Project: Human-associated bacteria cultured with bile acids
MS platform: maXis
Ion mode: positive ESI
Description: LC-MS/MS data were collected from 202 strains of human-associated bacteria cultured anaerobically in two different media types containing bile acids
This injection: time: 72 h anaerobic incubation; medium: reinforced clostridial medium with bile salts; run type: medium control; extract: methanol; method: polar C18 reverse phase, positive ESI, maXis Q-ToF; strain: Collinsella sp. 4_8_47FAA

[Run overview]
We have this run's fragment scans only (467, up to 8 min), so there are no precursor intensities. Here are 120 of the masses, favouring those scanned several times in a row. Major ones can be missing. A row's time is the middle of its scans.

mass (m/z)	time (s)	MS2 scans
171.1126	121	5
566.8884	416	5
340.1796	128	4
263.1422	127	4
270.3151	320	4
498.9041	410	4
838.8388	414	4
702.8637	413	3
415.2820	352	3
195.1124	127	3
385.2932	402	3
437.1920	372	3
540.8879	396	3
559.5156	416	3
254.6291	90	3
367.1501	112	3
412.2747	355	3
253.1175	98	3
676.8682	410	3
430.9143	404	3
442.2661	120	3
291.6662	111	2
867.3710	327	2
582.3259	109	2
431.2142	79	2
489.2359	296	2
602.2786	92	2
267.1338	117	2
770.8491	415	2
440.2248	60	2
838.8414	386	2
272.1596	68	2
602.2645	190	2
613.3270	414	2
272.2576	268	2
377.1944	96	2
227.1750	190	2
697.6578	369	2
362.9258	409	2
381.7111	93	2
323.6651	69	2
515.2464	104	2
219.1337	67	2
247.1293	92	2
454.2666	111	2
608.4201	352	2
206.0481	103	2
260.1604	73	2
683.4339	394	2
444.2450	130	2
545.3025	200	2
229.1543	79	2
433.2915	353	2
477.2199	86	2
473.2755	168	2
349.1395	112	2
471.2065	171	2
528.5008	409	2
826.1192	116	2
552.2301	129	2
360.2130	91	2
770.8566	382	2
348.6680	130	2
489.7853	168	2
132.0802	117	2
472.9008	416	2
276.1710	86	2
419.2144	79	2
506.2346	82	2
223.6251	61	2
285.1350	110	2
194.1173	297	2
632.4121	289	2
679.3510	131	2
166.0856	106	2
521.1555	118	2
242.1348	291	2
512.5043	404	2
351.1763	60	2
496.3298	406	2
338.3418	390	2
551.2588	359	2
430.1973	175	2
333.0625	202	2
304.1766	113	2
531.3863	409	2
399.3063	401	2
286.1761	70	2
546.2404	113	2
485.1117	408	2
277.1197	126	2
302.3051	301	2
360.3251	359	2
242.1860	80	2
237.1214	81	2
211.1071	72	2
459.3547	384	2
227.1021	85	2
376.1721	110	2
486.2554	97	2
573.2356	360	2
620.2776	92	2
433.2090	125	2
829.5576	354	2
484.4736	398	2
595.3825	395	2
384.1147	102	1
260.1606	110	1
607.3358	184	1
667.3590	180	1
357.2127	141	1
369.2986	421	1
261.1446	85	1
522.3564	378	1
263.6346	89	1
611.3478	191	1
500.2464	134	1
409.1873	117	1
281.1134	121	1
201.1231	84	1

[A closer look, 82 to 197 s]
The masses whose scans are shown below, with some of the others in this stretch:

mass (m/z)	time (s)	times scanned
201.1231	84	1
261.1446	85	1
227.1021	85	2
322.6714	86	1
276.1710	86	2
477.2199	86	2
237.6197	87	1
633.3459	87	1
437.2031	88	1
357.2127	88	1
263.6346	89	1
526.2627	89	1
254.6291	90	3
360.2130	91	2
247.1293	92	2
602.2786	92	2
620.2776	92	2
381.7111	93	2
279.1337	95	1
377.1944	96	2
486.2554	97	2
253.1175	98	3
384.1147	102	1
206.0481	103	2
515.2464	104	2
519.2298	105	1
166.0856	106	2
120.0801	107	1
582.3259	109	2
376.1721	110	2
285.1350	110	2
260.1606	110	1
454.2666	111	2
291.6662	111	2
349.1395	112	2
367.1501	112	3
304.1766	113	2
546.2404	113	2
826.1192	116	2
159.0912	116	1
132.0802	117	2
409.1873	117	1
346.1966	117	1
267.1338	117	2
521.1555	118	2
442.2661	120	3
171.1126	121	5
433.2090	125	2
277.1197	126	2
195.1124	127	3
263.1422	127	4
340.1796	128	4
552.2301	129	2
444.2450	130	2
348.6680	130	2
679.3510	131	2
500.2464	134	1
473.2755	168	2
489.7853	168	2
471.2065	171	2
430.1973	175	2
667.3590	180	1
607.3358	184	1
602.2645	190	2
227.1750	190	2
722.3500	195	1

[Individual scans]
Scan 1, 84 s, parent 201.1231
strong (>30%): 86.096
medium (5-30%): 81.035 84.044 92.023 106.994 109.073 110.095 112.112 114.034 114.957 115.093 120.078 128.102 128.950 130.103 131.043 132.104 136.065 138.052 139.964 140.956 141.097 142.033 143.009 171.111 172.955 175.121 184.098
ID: Best ion formula, uncertain: C9H17N2O3+. Some main peaks are unassigned, so the spectrum may be mixed.

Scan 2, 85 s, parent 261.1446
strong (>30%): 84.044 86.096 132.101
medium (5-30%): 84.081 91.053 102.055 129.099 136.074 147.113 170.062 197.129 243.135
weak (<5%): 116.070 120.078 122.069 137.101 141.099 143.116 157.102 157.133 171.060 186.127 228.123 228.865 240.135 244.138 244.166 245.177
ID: Ion C11H21N2O5+, likely [M+H]+ of C11H20N2O5; structure open. Estimated probability 0.94. Likely class: Carboxylic acids and derivatives.
Annotated peaks: m/z 84.044 C4H6NO+ (C7H15NO4 lost); m/z 84.081 C5H10N+ (C6H11NO5 lost); m/z 86.096 C5H12N+ (C6H9NO5 lost); m/z 91.053 C7H7+; m/z 102.055 C4H8NO2+ (C7H13NO3 lost); m/z 147.113 C6H15N2O2+ (C5H6O3 lost); m/z 197.129 C10H17N2O2+ (CH2O2 + H2O lost); m/z 243.135 C11H19N2O4+ (H2O lost)
Candidates for C11H20N2O5 [M+H]+, with the chance of each: 50% Glu-Leu, CC(C)CC(NC(=O)C(N)CCC(=O)O)C(=O)O; 4% glutamylisoleucine, CCC(C)C(NC(=O)C(N)CCC(=O)O)C(=O)O; 46% not listed

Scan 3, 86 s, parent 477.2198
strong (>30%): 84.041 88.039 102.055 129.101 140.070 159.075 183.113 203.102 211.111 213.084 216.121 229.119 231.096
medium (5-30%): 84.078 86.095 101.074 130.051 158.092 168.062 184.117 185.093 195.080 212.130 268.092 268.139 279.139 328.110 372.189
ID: Ion C19H33N4O10+, likely [M+H]+ of C19H32N4O10; structure open. This scan alone may not settle the call. Estimated probability 0.88.
Annotated peaks: m/z 88.039 C3H6NO2+; m/z 102.055 C4H8NO2+; m/z 130.051 C5H8NO3+; m/z 140.070 C7H10NO2+; m/z 158.092 C6H12N3O2+; m/z 159.075 C6H11N2O3+; m/z 168.062 C3H10N3O5+; m/z 183.113 C9H15N2O2+; m/z 195.080 C14H11O+; m/z 203.102 C8H15N2O4+; m/z 211.111 C15H15O+; m/z 212.130 C14H16N2+•; m/z 229.119 C10H17N2O4+; m/z 231.096 C9H15N2O5+; m/z 268.092 C11H14N3O5+; m/z 268.139 C10H22NO7+; m/z 372.189 C17H28N2O7+•

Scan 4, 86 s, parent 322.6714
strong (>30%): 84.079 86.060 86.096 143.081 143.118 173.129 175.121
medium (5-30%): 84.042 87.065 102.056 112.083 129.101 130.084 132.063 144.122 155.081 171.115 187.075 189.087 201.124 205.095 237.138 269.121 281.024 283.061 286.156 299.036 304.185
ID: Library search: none. No confident formula. Low-mass fragments fit 86.096 C5H12N+, 86.060 C4H8NO+.

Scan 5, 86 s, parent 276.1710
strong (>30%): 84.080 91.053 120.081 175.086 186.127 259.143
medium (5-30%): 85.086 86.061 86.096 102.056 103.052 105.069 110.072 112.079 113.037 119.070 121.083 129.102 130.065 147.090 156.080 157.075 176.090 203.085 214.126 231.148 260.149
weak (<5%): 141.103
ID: Composition C15H22N3O2+; not identified further. Estimated probability 1.00. Likely class: Carboxylic acids and derivatives.
Annotated peaks: m/z 84.080 C5H10N+ (C10H12N2O2 lost); m/z 86.096 C5H12N+ (C10H10N2O2 lost); m/z 91.053 C7H7+ (C8H15N3O2 lost); m/z 105.069 C8H9+ (C7H13N3O2 lost); m/z 110.072 C5H8N3+ (C10H14O2 lost); m/z 120.081 C8H10N+ (C7H12N2O2 lost); m/z 129.102 C6H13N2O+ (C9H9NO lost); m/z 130.065 C9H8N+ (C6H14N2O2 lost); m/z 156.080 C11H10N+ (C4H12N2O2 lost); m/z 157.075 C10H9N2+ (C5H13NO2 lost); m/z 175.086 C10H11N2O+ (C5H11NO lost); m/z 186.127 C13H16N+ (C2H6N2O2 lost); m/z 231.148 C14H19N2O+ (CH3NO lost); m/z 259.143 C15H19N2O2+ (NH3 lost)
Candidates for C15H21N3O2 [M+H]+, with the chance of each: 41% 3-(4-aminobutyl)-6-benzylpiperazine-2,5-dione, NCCCCC1NC(=O)C(Cc2ccccc2)NC1=O; 59% not listed

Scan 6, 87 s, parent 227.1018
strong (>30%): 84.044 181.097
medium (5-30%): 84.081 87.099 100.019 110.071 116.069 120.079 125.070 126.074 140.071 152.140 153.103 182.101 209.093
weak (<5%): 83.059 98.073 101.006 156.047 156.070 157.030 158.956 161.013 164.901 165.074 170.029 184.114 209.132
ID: Ion C10H15N2O4+, likely [M+H]+ of C10H14N2O4; structure open. Estimated probability 0.92. Likely class: Carboxylic acids and derivatives.
Annotated peaks: m/z 84.044 C4H6NO+ (C6H9NO3 lost); m/z 84.081 C5H10N+ (C5H5NO4 lost); m/z 125.070 C6H9N2O+ (C4H6O3 lost); m/z 140.071 C7H10NO2+ (C3H5NO2 lost); m/z 153.103 C8H13N2O+ (C2H2O3 lost); m/z 181.097 C9H13N2O2+ (CH2O2 lost); m/z 209.093 C10H13N2O3+ (H2O lost)
Candidates for C10H14N2O4 [M+H]+, with the chance of each: 29% Cyclo(Pro-Glu), O=C(O)CCC1NC(=O)C2CCCN2C1=O; 5% PyroGlu-Pro, O=C1CCC(C(=O)N2CCCC2C(=O)O)N1; 66% not listed

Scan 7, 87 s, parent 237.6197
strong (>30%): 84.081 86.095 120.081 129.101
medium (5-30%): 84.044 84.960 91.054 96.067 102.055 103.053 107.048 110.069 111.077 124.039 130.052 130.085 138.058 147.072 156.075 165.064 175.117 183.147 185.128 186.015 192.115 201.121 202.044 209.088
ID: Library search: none. No confident formula.

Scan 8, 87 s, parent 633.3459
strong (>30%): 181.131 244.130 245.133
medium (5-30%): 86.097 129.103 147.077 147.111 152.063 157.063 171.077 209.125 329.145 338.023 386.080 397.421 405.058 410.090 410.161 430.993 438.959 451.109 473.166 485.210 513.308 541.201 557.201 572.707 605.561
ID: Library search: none. No confident formula. Low-mass fragments fit 129.103 C6H13N2O+, 86.097 C5H12N+.

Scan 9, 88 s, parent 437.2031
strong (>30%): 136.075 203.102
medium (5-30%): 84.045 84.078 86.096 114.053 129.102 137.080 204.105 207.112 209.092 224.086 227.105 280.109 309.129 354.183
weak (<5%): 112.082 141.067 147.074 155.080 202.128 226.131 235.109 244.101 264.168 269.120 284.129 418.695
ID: Best ion formula, uncertain: C20H29N4O7+. This scan alone may not settle the call. Estimated probability 0.77.
Annotated peaks: m/z 84.045 C4H6NO+; m/z 86.096 C5H12N+; m/z 129.102 C6H13N2O+; m/z 136.075 C8H10NO+; m/z 141.067 C6H9N2O2+; m/z 203.102 C8H15N2O4+; m/z 207.112 C11H15N2O2+; m/z 209.092 C10H13N2O3+; m/z 235.109 C12H15N2O3+; m/z 280.109 C18H16O3+•; m/z 284.129 C17H18NO3+ (C3H11N3O4 lost)

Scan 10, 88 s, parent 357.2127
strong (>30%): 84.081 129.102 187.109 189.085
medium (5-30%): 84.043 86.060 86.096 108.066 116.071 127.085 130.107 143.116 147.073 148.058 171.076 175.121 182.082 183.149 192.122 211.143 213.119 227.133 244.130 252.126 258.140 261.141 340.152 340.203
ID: Tentatively Ile-Pro-Gln, CCC(C)C(N)C(=O)N1CCCC1C(=O)NC(CCC(N)=O)C(=O)O or a related isomer (C16H28N4O5, [M+H]+). This scan alone may not settle the call. Estimated probability 0.52.
Annotated peaks: m/z 84.081 C5H10N+; m/z 86.060 C4H8NO+; m/z 86.096 C5H12N+; m/z 108.066 C3H10NO3+; m/z 116.071 C5H10NO2+; m/z 129.102 C6H13N2O+; m/z 171.076 C7H11N2O3+ (C9H18N2O2 lost); m/z 182.082 C9H12NO3+ (C7H17N3O2 lost); m/z 183.149 C10H19N2O+ (C6H10N2O4 lost); m/z 211.143 C11H19N2O2+ (C5H10N2O3 lost); m/z 213.119 C5H17N4O5+ (C11H12 lost); m/z 244.130 C10H18N3O4+ (C6H11NO lost)
Candidates for C16H28N4O5 [M+H]+, with the chance of each: 31% Ile-Pro-Gln, CCC(C)C(N)C(=O)N1CCCC1C(=O)NC(CCC(N)=O)C(=O)O; 16% Leu-Pro-Gln, CC(C)CC(N)C(=O)N1CCCC1C(=O)NC(CCC(N)=O)C(=O)O; 53% not listed

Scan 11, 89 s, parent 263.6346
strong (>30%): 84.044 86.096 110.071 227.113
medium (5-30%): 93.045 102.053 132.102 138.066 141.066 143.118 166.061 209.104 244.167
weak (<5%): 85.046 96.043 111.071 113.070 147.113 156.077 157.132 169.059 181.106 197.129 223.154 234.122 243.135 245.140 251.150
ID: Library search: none. No confident formula.

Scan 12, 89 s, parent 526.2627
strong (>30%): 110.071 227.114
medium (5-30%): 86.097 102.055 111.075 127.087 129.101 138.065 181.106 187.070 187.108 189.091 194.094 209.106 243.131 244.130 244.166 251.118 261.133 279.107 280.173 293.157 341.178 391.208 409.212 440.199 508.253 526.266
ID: Tentatively CC(C)CC(NC(=O)CNC(=O)C(N)CCC(=O)O)C(=O)NC(Cc1cnc[nH]1)C(=O)NC(C)C(=O)O or a related isomer (C22H35N7O8, [M+H]+). Estimated probability 0.50. Likely class: Polypeptides.
Annotated peaks: m/z 86.097 C5H12N+; m/z 102.055 C4H8NO2+; m/z 110.071 C5H8N3+; m/z 127.087 C6H11N2O+; m/z 138.065 C6H8N3O+; m/z 181.106 C7H17O5+; m/z 187.108 C8H15N2O3+; m/z 189.091 C12H13O2+; m/z 209.106 C11H15NO3+•; m/z 227.114 C9H15N4O3+; m/z 243.131 C6H19N4O6+; m/z 244.166 C11H22N3O3+; m/z 251.118 C16H15N2O+; m/z 261.133 C12H21O6+; m/z 280.173 C8H22N7O4+; m/z 293.157 C9H21N6O5+; m/z 341.178 C10H25N6O7+ (C12H11NO lost); m/z 508.253 C22H34N7O7+ (H2O lost); m/z 526.266 C22H36N7O8+ (precursor)
Candidates for C22H35N7O8 [M+H]+, with the chance of each: 12% CC(C)CC(NC(=O)CNC(=O)C(N)CCC(=O)O)C(=O)NC(Cc1cnc[nH]1)C(=O)NC(C)C(=O)O; 88% not listed

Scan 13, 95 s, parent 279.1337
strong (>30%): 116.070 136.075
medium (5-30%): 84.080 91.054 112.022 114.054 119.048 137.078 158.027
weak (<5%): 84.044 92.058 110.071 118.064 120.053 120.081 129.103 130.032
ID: tyrosyl-proline, NC(Cc1ccc(O)cc1)C(=O)N1CCCC1C(=O)O or a close isomer (C14H18N2O4, [M+H]+). Estimated probability 0.95. Likely class: Carboxylic acids and derivatives.
Annotated peaks: m/z 84.080 C5H10N+ (C9H9NO4 lost); m/z 91.054 C7H7+ (C7H12N2O4 lost); m/z 114.054 C5H8NO2+ (C9H11NO2 lost); m/z 120.081 C8H10N+ (C6H9NO4 lost); m/z 136.075 C8H10NO+ (C6H9NO3 lost)

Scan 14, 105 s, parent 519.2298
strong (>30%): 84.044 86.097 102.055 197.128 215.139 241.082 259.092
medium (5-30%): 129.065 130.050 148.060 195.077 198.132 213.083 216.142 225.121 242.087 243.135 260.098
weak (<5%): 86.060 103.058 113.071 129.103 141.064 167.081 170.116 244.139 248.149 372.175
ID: Ion C21H35N4O11+, likely [M+H]+ of C21H34N4O11; structure open. Estimated probability 0.98. Likely class: Polypeptides.
Annotated peaks: m/z 84.044 C4H6NO+; m/z 86.097 C5H12N+; m/z 102.055 C4H8NO2+; m/z 129.065 C5H9N2O2+; m/z 129.103 C6H13N2O+; m/z 130.050 C5H8NO3+; m/z 148.060 C5H10NO4+; m/z 167.081 C8H11N2O2+; m/z 195.077 C9H11N2O3+; m/z 197.128 C10H17N2O2+; m/z 213.083 C4H13N4O6+; m/z 215.139 C10H19N2O3+; m/z 241.082 C10H13N2O5+; m/z 243.135 C11H19N2O4+; m/z 248.149 C11H22NO5+; m/z 259.092 C10H15N2O6+
Candidates for C21H34N4O11 [M+H]+, with the chance of each: 15% CC(C)CC(NC(=O)C(N)CCC(=O)O)C(=O)NC(CCC(=O)O)C(=O)NC(CCC(=O)O)C(=O)O (in silico); 85% not listed

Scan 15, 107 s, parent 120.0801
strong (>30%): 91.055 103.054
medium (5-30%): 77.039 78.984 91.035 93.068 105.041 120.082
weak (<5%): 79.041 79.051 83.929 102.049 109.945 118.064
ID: Composition C8H10N+; not identified further. May be an in-source fragment. Estimated probability 1.00.
Annotated peaks: m/z 77.039 C6H5+ (C2H5N lost); m/z 91.055 C7H7+ (CH3N lost); m/z 103.054 C8H7+ (NH3 lost); m/z 120.082 C8H10N+ (precursor)

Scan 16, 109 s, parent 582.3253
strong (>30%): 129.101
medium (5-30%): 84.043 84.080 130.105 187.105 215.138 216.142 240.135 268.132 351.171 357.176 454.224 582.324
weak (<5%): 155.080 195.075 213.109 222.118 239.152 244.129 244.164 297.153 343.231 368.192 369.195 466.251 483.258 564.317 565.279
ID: Ion C26H44N7O8+, likely [M+H]+ of C26H43N7O8; structure open. Estimated probability 0.94. Likely class: Polypeptides.
Annotated peaks: m/z 84.080 C5H10N+; m/z 129.101 C6H13N2O+; m/z 215.138 C10H19N2O3+; m/z 240.135 C11H18N3O3+; m/z 357.176 C15H25N4O6+; m/z 368.192 C16H26N5O5+; m/z 582.324 C26H44N7O8+ (precursor)

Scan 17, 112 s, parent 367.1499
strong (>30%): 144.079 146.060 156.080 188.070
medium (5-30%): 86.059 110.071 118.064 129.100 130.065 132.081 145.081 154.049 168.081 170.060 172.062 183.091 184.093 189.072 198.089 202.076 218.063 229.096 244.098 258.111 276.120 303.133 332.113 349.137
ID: Level 3: C17H22N2O7 | [M+H]+ | 1-beta-D-Glucopyranosyl-L-tryptophan or isomer | NC(Cc1cn(C2OC(CO)C(O)C(O)C2O)c2ccccc12)C(=O)O. Belongs to Nucleoside and nucleotide analogues.
Annotated peaks: m/z 118.064 C8H8N+; m/z 130.065 C9H8N+; m/z 132.081 C9H10N+; m/z 146.060 C9H8NO+; m/z 156.080 C11H10N+; m/z 168.081 C12H10N+ (C5H13NO7 lost); m/z 170.060 C11H8NO+ (C6H15NO6 lost); m/z 183.091 C12H11N2+ (C5H12O7 lost); m/z 188.070 C11H10NO2+ (C6H13NO5 lost); m/z 229.096 C13H13N2O2+ (C4H10O5 lost); m/z 258.111 C12H18O6+•; m/z 303.133 C16H19N2O4+ (CH2O2 + H2O lost); m/z 332.113 C17H18NO6+ (H2O + NH3 lost)

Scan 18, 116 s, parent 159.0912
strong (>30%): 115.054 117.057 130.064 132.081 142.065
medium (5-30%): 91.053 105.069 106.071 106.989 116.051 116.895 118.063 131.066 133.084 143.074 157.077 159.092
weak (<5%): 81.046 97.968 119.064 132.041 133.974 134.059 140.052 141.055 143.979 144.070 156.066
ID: Ion C10H11N2+, likely [M+H]+ of C10H10N2; structure open. Estimated probability 0.93. Likely class: Indoles and derivatives.
Annotated peaks: m/z 91.053 C7H7+ (C3H4N2 lost); m/z 115.054 C9H7+ (CH4N2 lost); m/z 117.057 C8H7N+•; m/z 132.081 C9H10N+ (HCN lost); m/z 142.065 C10H8N+ (NH3 lost); m/z 159.092 C10H11N2+ (precursor)
Candidates for C10H10N2 [M+H]+, with the chance of each: 39% 1,2,3,4-tetrahydropyrrolo[2,3-b]indole, c1ccc2c3c([nH]c2c1)NCC3; 10% 3-(aziridin-2-yl)-1H-indole, c1ccc2c(C3CN3)c[nH]c2c1; 6% 2-(1H-indol-3-yl)ethanimine, N=CCc1c[nH]c2ccccc12; 45% not listed

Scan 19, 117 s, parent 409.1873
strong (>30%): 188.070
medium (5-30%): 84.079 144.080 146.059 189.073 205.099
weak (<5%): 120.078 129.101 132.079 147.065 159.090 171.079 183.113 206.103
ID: Composition C22H25N4O4+; not identified further. Estimated probability 0.99. Likely class: Indoles and derivatives.
Annotated peaks: m/z 144.080 C10H10N+; m/z 146.059 C9H8NO+; m/z 183.113 C9H15N2O2+; m/z 188.070 C11H10NO2+

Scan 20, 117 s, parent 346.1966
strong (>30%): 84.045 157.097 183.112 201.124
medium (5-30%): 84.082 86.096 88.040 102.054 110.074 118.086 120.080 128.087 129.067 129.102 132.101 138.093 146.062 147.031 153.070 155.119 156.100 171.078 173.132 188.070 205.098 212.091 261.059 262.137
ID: Ion C15H28N3O6+, likely [M+H]+ of C15H27N3O6; structure open. Estimated probability 0.94.
Annotated peaks: m/z 84.045 C4H6NO+; m/z 86.096 C5H12N+; m/z 118.086 C5H12NO2+; m/z 120.080 C8H10N+; m/z 129.102 C6H13N2O+; m/z 132.101 C6H14NO2+; m/z 147.031 C8H5NO2+•; m/z 153.070 C12H9+; m/z 157.097 C7H13N2O2+ (C8H15NO4 lost); m/z 171.078 C10H9N3+•; m/z 173.132 C13H17+; m/z 183.112 C9H15N2O2+ (C6H13NO4 lost); m/z 188.070 C11H10NO2+; m/z 201.124 C9H17N2O3+ (C6H11NO3 lost); m/z 212.091 C10H14NO4+ (C5H14N2O2 lost)

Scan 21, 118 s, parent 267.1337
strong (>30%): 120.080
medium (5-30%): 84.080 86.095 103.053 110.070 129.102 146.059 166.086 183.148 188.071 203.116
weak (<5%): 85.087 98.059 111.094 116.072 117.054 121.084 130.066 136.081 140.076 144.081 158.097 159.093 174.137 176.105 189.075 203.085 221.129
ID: Ion C13H19N2O4+, likely [M+H]+ of C13H18N2O4; structure open. Estimated probability 0.85. Likely class: Carboxylic acids and derivatives.
Annotated peaks: m/z 84.080 C5H10N+ (C8H9NO4 lost); m/z 98.059 C5H8NO+ (C8H11NO3 lost); m/z 120.080 C8H10N+ (C5H9NO4 lost); m/z 129.102 C6H13N2O+ (C7H6O3 lost); m/z 130.066 C9H8N+ (C4H11NO4 lost); m/z 166.086 C9H12NO2+ (C4H7NO2 lost); m/z 183.148 C10H19N2O+ (C3O3 lost); m/z 188.071 C11H10NO2+; m/z 221.129 C12H17N2O2+ (CH2O2 lost)
Candidates for C13H18N2O4 [M+H]+, with the chance of each: 10% H-Thr-Phe-OH, CC(O)C(N)C(=O)NC(Cc1ccccc1)C(=O)O; 90% not listed

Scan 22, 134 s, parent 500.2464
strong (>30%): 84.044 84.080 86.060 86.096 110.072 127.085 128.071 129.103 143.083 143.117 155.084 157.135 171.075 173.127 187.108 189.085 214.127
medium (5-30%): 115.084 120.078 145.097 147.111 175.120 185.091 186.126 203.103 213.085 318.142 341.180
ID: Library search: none. No confident formula. Low-mass fragments fit 145.097 C6H13N2O2+, 129.103 C6H13N2O+, 86.096 C5H12N+, 86.060 C4H8NO+, 84.080 C5H10N+, 84.044 C4H6NO+.

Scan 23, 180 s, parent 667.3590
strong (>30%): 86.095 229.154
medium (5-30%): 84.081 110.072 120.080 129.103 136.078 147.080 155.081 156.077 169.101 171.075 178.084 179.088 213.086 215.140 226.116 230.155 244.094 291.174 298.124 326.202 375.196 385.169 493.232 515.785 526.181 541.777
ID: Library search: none. No confident formula. Low-mass fragments fit 169.101 C13H13+, 129.103 C6H13N2O+, 84.081 C5H10N+.

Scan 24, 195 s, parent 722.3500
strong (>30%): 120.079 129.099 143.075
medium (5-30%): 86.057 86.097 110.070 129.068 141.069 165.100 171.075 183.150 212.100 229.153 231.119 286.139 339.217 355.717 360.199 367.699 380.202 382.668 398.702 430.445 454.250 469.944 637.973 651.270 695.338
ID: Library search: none. No confident formula. Neutral losses: HCN to 695.338. Low-mass fragments fit 141.069 C11H9+, 86.097 C5H12N+.

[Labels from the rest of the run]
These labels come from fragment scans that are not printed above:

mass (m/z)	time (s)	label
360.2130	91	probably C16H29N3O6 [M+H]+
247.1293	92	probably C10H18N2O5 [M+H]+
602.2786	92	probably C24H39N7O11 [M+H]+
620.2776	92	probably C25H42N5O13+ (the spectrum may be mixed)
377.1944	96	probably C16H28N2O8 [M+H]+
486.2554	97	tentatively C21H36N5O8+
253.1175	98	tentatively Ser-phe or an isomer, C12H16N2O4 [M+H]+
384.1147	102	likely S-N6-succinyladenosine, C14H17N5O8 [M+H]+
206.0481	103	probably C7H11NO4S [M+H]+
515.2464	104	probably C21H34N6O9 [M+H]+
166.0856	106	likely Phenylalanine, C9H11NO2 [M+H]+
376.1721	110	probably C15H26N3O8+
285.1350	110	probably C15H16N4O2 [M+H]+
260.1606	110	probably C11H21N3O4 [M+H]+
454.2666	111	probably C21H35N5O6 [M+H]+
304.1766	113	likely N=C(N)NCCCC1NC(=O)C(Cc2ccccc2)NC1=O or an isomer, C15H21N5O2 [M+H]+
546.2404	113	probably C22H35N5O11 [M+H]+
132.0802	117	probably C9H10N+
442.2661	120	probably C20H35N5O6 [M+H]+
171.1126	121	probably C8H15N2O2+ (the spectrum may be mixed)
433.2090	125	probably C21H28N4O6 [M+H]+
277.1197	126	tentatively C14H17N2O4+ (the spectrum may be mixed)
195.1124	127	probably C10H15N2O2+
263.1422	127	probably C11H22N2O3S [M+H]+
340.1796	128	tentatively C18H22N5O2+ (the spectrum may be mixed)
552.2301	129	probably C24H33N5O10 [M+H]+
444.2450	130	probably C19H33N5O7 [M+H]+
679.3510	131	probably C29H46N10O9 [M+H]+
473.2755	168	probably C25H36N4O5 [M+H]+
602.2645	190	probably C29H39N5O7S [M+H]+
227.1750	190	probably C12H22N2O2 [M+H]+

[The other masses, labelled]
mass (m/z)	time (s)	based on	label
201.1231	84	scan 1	tentatively C9H17N2O3+ (the spectrum may be mixed)
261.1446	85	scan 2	probably C11H20N2O5 [M+H]+
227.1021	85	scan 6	probably C10H14N2O4 [M+H]+
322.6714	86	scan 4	no label
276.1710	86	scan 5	C15H22N3O2+
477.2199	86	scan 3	probably C19H32N4O10 [M+H]+
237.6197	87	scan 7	no label
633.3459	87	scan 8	no label
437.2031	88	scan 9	tentatively C20H29N4O7+
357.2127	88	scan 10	tentatively Ile-Pro-Gln or an isomer, C16H28N4O5 [M+H]+
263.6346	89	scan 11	no label
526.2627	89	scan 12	tentatively CC(C)CC(NC(=O)CNC(=O)C(N)CCC(=O)O)C(=O)NC(Cc1cnc[nH]1)C(=O)NC(C)C(=O)O or an isomer, C22H35N7O8 [M+H]+
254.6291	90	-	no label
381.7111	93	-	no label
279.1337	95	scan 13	tyrosyl-proline or an isomer, C14H18N2O4 [M+H]+
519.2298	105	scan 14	probably C21H34N4O11 [M+H]+
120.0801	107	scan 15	C8H10N+
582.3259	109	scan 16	probably C26H43N7O8 [M+H]+
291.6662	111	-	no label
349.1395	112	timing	probably [M+H-H2O]+ of the molecule that gives 367.1501 (tentatively 1-beta-D-Glucopyranosyl-L-tryptophan or an isomer)
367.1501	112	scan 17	tentatively 1-beta-D-Glucopyranosyl-L-tryptophan or an isomer, C17H22N2O7 [M+H]+
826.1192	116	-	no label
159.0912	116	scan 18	probably C10H10N2 [M+H]+
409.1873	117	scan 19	C22H25N4O4+
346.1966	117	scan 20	probably C15H27N3O6 [M+H]+
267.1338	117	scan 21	probably C13H18N2O4 [M+H]+
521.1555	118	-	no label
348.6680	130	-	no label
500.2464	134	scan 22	no label
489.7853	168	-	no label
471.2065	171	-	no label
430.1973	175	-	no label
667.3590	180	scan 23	no label
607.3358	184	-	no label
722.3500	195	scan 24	no label

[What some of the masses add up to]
- At 112 s, 2 masses probably come from one molecule, tentatively 1-beta-D-Glucopyranosyl-L-tryptophan or an isomer (C17H22N2O7): 367.1501 [M+H]+ and 349.1395 [M+H-H2O]+.